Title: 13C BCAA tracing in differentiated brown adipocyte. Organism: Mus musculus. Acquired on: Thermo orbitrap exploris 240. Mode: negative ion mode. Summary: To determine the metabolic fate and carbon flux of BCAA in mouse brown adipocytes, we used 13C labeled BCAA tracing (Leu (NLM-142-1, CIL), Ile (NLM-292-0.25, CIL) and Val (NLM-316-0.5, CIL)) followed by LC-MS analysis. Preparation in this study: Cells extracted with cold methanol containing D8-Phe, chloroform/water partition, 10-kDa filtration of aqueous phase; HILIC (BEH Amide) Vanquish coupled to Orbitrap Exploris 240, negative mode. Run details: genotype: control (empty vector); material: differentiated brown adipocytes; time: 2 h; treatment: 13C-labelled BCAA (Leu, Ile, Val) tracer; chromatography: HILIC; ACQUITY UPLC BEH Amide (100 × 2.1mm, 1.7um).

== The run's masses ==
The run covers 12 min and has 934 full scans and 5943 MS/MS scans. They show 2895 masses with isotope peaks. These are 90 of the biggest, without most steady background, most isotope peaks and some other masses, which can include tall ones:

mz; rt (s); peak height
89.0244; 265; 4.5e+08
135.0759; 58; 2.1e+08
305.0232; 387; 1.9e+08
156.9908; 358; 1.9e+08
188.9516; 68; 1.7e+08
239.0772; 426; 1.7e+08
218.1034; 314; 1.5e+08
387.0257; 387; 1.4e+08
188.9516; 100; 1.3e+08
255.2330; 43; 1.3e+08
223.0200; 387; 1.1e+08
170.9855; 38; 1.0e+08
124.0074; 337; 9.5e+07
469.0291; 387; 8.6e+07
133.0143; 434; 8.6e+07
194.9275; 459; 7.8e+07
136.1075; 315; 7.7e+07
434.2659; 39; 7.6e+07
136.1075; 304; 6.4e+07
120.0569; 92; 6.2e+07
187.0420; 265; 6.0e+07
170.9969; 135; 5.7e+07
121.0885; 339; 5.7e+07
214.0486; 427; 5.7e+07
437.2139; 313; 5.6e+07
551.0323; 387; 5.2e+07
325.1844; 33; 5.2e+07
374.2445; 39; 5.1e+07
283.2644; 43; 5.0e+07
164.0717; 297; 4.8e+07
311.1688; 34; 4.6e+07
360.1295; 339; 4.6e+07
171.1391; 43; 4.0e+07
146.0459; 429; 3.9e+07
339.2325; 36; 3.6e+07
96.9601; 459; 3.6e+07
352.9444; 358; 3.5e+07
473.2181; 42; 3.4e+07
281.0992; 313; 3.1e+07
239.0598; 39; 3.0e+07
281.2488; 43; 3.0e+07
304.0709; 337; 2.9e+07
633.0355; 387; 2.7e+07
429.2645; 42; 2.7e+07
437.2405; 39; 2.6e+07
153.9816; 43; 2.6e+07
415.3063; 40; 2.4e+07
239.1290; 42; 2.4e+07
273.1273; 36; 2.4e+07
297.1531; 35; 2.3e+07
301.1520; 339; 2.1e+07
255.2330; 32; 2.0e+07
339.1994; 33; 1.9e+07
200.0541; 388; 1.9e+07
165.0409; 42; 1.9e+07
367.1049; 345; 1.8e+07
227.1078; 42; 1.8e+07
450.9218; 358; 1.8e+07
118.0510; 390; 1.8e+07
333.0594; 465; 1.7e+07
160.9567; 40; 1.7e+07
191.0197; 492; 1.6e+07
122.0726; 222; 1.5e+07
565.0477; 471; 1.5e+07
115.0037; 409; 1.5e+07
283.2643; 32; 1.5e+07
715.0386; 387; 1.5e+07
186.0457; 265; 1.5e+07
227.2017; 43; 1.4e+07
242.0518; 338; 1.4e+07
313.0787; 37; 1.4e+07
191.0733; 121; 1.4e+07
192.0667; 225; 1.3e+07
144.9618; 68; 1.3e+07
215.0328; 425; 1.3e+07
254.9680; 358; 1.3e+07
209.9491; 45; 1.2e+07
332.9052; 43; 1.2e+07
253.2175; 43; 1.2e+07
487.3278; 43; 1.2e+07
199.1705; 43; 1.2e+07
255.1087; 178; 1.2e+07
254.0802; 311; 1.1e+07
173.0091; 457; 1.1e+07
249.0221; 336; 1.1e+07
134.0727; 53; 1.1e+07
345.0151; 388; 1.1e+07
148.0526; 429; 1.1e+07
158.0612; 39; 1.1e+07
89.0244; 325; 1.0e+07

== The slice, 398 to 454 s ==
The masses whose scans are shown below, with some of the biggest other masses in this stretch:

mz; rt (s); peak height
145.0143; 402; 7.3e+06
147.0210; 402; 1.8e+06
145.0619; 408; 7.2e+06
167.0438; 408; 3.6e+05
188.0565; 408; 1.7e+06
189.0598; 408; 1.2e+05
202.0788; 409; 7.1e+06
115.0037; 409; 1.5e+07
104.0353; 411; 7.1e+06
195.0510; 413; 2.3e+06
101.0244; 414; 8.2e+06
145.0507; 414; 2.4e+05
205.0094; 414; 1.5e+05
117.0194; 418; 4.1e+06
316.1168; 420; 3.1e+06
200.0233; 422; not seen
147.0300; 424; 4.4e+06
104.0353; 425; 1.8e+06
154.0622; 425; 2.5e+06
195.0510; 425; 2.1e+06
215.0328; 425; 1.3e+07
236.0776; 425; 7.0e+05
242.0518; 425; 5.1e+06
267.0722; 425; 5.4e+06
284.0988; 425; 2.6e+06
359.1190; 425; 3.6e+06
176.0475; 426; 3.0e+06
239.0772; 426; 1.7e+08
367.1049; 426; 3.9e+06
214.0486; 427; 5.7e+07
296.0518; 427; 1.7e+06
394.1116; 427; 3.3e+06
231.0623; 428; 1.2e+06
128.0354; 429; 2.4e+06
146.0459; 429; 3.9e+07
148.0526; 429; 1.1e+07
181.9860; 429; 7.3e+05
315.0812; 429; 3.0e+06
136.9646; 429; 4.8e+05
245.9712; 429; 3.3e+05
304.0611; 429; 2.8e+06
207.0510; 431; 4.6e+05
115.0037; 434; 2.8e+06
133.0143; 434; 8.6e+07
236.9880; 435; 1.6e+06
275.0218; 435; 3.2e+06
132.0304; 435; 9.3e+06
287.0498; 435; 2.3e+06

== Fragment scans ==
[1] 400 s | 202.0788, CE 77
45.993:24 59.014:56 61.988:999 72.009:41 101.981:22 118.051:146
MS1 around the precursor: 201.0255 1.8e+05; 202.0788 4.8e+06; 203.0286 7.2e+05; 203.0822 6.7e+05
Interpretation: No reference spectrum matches. No confident formula.

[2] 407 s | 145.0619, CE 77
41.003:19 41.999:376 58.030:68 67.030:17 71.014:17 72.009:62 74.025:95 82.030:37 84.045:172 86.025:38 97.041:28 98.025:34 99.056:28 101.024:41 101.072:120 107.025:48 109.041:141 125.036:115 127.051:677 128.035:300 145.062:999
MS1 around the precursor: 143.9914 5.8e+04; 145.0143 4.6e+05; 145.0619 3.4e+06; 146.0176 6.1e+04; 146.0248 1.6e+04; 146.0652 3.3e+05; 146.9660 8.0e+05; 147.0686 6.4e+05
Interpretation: C5H10N2O3, seen as [M-H]-. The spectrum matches Glutamine, C(=O)(O)C(N)CCC(=N)O (MSI level 2). Ambiguous: Ala-gly (CC(N)C(=O)NCC(=O)O) fits too.
Fragment ions: 145.062 = C5H9N2O3- precursor | 128.035 = C5H6NO3- (NH3 lost) | 127.051 = C5H7N2O2- (H2O lost) | 109.041 = C5H5N2O- (2 H2O lost) | 101.072 = C4H9N2O- (CO2 lost) | 98.025 = C4H4NO2- (CH5NO lost) | 84.045 = C4H6NO- (CH3NO2 lost) | 74.025 = C2H4NO2- (C3H5NO lost) | 72.009 = C2H2NO2- (C3H7NO lost) | 58.030 = C2H4NO- (C3H5NO2 lost)

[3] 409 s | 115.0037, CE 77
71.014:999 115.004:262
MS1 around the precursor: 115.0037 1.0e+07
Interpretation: The ion is C4H3O4-. This scan alone may not settle the call. (p = 0.94).
Fragment ions: 115.004 = C4H3O4- precursor | 71.014 = C3H3O2- (CO2 lost)

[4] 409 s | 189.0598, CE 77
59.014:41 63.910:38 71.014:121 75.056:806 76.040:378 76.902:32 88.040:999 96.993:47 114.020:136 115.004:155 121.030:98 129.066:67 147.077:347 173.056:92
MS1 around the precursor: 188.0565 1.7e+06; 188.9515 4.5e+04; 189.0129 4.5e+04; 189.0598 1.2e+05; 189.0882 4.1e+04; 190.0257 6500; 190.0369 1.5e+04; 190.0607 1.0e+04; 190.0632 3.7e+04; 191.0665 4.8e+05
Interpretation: Ion C7H10NO5-, likely [M-H]- of C7H11NO5; structure open. (p = 0.93) Class: Carboxylic acids and derivatives. The selected precursor is its M+1 isotope peak. The spectrum may be mixed.

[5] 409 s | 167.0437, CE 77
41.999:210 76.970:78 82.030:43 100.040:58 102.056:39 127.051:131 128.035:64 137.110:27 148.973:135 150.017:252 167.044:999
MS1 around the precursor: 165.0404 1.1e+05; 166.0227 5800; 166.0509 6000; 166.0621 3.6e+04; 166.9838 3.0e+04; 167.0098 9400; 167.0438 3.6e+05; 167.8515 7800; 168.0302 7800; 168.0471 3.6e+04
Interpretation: Comes out with scan 2, and the two masses fit one molecule, C5H10N2O3, as [M-H]- there and [M+Na-2H]- here. That would make the ion C5H8N2NaO3-.
Fragment ions: 167.044 = C5H8N2NaO3- precursor | 150.017 = C5H5NNaO3- (NH3 lost) | 128.035 = C5H6NO3- (H2NNa lost) | 127.051 = C5H7N2O2- (HNaO lost) | 102.056 = C4H8NO2- (CNNaO lost) | 100.040 = C4H6NO2- (CH2NNaO lost) | 82.030 = C4H4NO- (CH4NNaO2 lost) | 41.999 = CNO-

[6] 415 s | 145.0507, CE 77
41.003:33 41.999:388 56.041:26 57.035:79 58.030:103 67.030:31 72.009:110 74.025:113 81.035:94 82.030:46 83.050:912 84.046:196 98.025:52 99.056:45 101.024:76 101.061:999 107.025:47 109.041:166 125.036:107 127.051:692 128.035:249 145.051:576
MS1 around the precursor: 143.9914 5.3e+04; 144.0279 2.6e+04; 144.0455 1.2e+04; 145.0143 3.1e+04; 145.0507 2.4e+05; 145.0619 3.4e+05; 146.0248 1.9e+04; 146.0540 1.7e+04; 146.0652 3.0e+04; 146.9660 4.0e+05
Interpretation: The ion is C6H9O4-. The spectrum may be mixed.

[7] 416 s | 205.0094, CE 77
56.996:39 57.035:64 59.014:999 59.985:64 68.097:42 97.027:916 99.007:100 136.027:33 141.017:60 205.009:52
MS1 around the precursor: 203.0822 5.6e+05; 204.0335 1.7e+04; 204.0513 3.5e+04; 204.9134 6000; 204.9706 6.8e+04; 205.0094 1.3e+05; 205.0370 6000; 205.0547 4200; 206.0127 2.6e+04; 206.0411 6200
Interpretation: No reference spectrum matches. No confident formula.

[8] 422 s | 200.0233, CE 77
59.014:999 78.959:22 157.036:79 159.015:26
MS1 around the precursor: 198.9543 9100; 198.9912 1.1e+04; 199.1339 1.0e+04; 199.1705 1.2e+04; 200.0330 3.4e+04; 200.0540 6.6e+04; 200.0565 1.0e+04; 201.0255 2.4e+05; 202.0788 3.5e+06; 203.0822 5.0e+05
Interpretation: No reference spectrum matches. Candidate ion formulas, none certain: C4H10NO6S- 0.11. Small ions: 59.014 C2H3O2-.

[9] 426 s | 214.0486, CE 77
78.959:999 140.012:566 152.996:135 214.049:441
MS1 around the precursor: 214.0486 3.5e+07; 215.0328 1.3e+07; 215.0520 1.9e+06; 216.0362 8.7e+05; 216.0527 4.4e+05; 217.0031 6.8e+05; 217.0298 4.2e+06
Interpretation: The ion is C5H13NO6P-. (p = 1.00). Class: Glycerophospholipids.
Fragment ions: 214.049 = C5H13NO6P- precursor | 152.996 = C3H6O5P- (C2H7NO lost) | 140.012 = C2H7NO4P- (C3H6O2 lost) | 78.959 = O3P-

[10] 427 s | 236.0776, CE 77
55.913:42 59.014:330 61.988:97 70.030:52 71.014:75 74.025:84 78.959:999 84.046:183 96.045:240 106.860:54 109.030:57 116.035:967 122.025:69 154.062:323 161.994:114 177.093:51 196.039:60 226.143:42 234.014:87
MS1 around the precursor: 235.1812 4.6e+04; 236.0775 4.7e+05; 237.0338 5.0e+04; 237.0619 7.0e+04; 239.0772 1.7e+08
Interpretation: Ion C8H14NO7-, likely [M-H]- of C8H15NO7; structure open. (p = 0.81).
Fragment ions: 122.025 = C6H4NO2- | 116.035 = C4H6NO3- | 109.030 = C6H5O2- | 96.045 = C5H6NO- | 84.046 = C4H6NO- | 74.025 = C2H4NO2- | 71.014 = C3H3O2- | 70.030 = C3H4NO- | 59.014 = C2H3O2-
Ranked candidates for C8H15NO7 [M-H]-: O=CC(NCC(=O)O)C(O)C(O)C(O)CO (0.18) | N-acetyl-glucosaminic acid, CC(=O)NC(C(=O)O)C(O)C(O)C(O)CO (0.06) | O=C(CO)NC1C(O)OC(CO)C(O)C1O (0.06) | other (0.70)

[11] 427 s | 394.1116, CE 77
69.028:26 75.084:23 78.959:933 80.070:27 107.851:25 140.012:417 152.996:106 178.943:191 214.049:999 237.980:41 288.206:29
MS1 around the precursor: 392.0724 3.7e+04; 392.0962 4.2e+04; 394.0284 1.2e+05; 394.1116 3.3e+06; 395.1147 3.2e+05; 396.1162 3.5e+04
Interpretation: Formula only (level 4): ion C11H25NO12P-; adduct uncertain.
Fragment ions: 214.049 = C5H13NO6P- | 152.996 = C3H6O5P- | 140.012 = C2H7NO4P- | 78.959 = O3P-

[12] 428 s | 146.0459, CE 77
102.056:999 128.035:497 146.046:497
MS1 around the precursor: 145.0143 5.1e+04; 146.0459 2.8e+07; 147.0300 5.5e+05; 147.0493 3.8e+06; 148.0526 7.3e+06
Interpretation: The ion is C5H8NO4-. Possibly formed in the source. (p = 1.00).
Fragment ions: 146.046 = C5H8NO4- precursor | 128.035 = C5H6NO3- (H2O lost) | 102.056 = C4H8NO2- (CO2 lost)

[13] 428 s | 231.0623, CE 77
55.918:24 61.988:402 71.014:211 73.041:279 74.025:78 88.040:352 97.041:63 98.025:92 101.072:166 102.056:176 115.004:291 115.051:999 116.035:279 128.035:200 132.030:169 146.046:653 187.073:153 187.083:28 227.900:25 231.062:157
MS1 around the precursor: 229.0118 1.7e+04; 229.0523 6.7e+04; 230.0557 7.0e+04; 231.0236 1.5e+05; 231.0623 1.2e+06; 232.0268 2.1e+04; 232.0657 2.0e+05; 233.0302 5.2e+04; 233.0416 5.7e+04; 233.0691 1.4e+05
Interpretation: The ion is C8H11N2O6-. (p = 1.00).
Fragment ions: 231.062 = C8H11N2O6- precursor | 187.073 = C7H11N2O4- (CO2 lost) | 146.046 = C5H8NO4- (C3H3NO2 lost) | 132.030 = C4H6NO4- (C4H5NO2 lost) | 128.035 = C5H6NO3- | 116.035 = C4H6NO3- | 115.051 = C4H7N2O2- | 115.004 = C4H3O4- | 102.056 = C4H8NO2- | 101.072 = C4H9N2O- | 98.025 = C4H4NO2- | 97.041 = C4H5N2O- | 88.040 = C3H6NO2- | 74.025 = C2H4NO2- | 73.041 = C2H5N2O- | 71.014 = C3H3O2-

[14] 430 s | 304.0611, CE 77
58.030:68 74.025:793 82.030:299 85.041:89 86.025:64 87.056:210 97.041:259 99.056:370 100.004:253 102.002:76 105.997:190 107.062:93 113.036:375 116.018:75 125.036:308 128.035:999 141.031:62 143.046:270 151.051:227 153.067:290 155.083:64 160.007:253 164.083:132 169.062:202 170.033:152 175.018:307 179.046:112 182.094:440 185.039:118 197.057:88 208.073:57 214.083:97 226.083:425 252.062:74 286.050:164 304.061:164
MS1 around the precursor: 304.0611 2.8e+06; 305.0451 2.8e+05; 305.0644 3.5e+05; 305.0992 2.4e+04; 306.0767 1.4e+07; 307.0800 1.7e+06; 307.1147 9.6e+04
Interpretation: Ion C10H14N3O6S-, likely [M-H]- of C10H15N3O6S; structure open. (p = 0.98).
Fragment ions: 304.061 = C10H14N3O6S- precursor | 286.050 = C10H12N3O5S- (H2O lost) | 252.062 = C10H10N3O5- | 226.083 = C9H12N3O4- (CH2O2S lost) | 214.083 = C8H12N3O4- (C2H2O2S lost) | 208.073 = C9H10N3O3- (CH4O3S lost) | 197.057 = C8H9N2O4- | 185.039 = C7H9N2O2S- | 182.094 = C8H12N3O2- | 179.046 = C8H7N2O3- | 175.018 = C5H7N2O3S- | 170.033 = C6H6N2O4-• | 169.062 = C7H9N2O3- | 164.083 = C8H10N3O- | 160.007 = C5H6NO3S- | 155.083 = C7H11N2O2- | 153.067 = C7H9N2O2- | 151.051 = C7H7N2O2- | 143.046 = C5H7N2O3- | 141.031 = C5H5N2O3- | 128.035 = C5H6NO3- | 125.036 = C5H5N2O2- | 116.018 = C4H6NOS- | 113.036 = C4H5N2O2- | 107.062 = C6H7N2- | 105.997 = C2H4NO2S- | 102.002 = C3H4NOS- | 100.004 = C3H2NO3- | 99.056 = C4H7N2O- | 97.041 = C4H5N2O- | 87.056 = C3H7N2O- | 86.025 = C3H4NO2- | 85.041 = C3H5N2O- | 82.030 = C4H4NO- | 74.025 = C2H4NO2- | 58.030 = C2H4NO-

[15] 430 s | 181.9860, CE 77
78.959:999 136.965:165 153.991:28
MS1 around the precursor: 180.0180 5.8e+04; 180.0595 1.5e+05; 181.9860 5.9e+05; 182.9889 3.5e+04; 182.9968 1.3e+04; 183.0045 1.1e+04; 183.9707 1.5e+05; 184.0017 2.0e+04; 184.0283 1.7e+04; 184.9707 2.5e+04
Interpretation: The ion is C3H5NO6P-. (p = 0.99). Class: Organic phosphoric acids and derivatives.
Fragment ions: 136.965 = C2H2O5P- (CH3NO lost) | 78.959 = O3P-

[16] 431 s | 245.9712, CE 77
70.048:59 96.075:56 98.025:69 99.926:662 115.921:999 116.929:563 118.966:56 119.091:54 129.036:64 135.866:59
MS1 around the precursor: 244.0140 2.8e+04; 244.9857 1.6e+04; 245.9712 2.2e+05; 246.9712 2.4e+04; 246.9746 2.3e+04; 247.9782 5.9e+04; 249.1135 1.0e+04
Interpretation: Likely inorganic or metal-containing ion. (p = 0.80)

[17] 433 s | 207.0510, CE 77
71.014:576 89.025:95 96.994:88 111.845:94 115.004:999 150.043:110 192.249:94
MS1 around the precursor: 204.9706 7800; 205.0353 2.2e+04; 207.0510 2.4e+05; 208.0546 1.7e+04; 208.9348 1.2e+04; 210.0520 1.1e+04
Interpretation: The ion is C7H11O7-. (p = 1.00). Class: Hydroxy acids and derivatives.
Fragment ions: 115.004 = C4H3O4- (C3H8O3 lost) | 96.994 = C4HO3- | 89.025 = C3H5O3- | 71.014 = C3H3O2-

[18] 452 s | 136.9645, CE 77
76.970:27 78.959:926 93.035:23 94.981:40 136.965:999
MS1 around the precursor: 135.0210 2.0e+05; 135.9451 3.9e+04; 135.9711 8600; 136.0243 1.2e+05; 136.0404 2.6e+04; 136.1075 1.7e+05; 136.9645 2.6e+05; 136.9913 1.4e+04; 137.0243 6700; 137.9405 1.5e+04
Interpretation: This mass peaks at the same time as that of scan 15, which has this ion among its fragments, so it may be a piece formed before the scan. Without that clue: Tentative composition C2H2O5P-. (p = 0.72).
Fragment ions: 136.965 = C2H2O5P- precursor | 78.959 = O3P- (C2H2O2 lost)
Ranked candidates for C2H3O5P [M-H]-: O=C1COP(=O)(O)O1 (in silico) (0.11) | other (0.89)

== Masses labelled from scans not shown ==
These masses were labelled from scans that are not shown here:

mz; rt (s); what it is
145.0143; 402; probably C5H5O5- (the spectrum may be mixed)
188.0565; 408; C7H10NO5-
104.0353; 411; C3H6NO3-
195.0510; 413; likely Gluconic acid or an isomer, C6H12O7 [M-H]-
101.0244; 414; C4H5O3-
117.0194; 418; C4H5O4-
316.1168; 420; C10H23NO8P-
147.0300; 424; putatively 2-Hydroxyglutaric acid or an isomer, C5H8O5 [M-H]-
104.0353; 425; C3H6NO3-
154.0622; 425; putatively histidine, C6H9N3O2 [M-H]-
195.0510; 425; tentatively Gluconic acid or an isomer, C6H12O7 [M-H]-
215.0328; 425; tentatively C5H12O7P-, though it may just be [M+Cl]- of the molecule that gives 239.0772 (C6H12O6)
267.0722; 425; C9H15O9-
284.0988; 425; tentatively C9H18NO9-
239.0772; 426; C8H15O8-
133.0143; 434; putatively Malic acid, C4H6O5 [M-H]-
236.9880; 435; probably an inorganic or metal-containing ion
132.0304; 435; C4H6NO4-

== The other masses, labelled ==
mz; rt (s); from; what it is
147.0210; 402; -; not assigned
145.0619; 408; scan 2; putatively Glutamine or an isomer, C5H10N2O3 [M-H]-
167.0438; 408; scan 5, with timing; probably [M+Na-2H]- of the molecule that gives 145.0619 (putatively Glutamine or an isomer)
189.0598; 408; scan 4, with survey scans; probably an isotope peak of 188.0565
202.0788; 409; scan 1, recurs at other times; not assigned (perhaps background, or a peak's tail)
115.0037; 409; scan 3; probably C4H3O4-
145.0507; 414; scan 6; probably C6H9O4- (the spectrum may be mixed)
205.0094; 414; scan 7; not assigned
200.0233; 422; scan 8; not assigned
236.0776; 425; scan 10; probably C8H15NO7 [M-H]-
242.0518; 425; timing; probably [M+NO3]- of the molecule that gives 239.0772 (C6H12O6)
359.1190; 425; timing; probably [2M-H]- of the molecule that gives 239.0772 (C6H12O6)
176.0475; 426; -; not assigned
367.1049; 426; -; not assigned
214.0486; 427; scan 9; C5H13NO6P-
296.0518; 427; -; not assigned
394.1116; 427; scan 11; C11H25NO12P-
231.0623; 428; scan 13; C8H11N2O6-
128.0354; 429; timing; probably an in-source fragment of the molecule that gives 304.0611 (C10H15N3O6S)
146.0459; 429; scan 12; C5H8NO4-, which with 315.0812 fits [M-H]- of C5H9NO4
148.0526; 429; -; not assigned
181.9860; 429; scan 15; C3H5NO6P-
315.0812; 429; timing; probably [2M+Na-2H]- of the molecule that gives 146.0459 (C5H9NO4)
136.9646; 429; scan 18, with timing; C2H2O5P-, probably an in-source fragment of the molecule that gives 181.9860 (C3H5NO6P-)
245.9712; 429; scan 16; probably an inorganic or metal-containing ion
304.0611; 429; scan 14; probably C10H15N3O6S [M-H]-
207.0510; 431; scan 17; C7H11O7-
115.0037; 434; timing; probably [M-H-H2O]- of the molecule that gives 133.0143 (putatively Malic acid)
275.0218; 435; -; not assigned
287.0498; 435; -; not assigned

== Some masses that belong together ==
- At 408 s, 2 masses probably come from one molecule, putatively Glutamine or an isomer (C5H10N2O3): 145.0619 [M-H]- and 167.0438 [M+Na-2H]-.
- At 426 s, 3 masses probably come from one molecule, C6H12O6: 239.0772 [M+CH3COO]-, 242.0518 [M+NO3]- and 359.1190 [2M-H]-.
- At 429 s, 2 masses probably come from one molecule, C5H9NO4: 146.0459 [M-H]- and 315.0812 [2M+Na-2H]-.
- At 429 s, 2 masses probably come from one molecule, C10H15N3O6S: 304.0611 [M-H]- and 128.0354 fragment.
- At 434 s, 2 masses probably come from one molecule, putatively Malic acid (C4H6O5): 133.0143 [M-H]- and 115.0037 [M-H-H2O]-.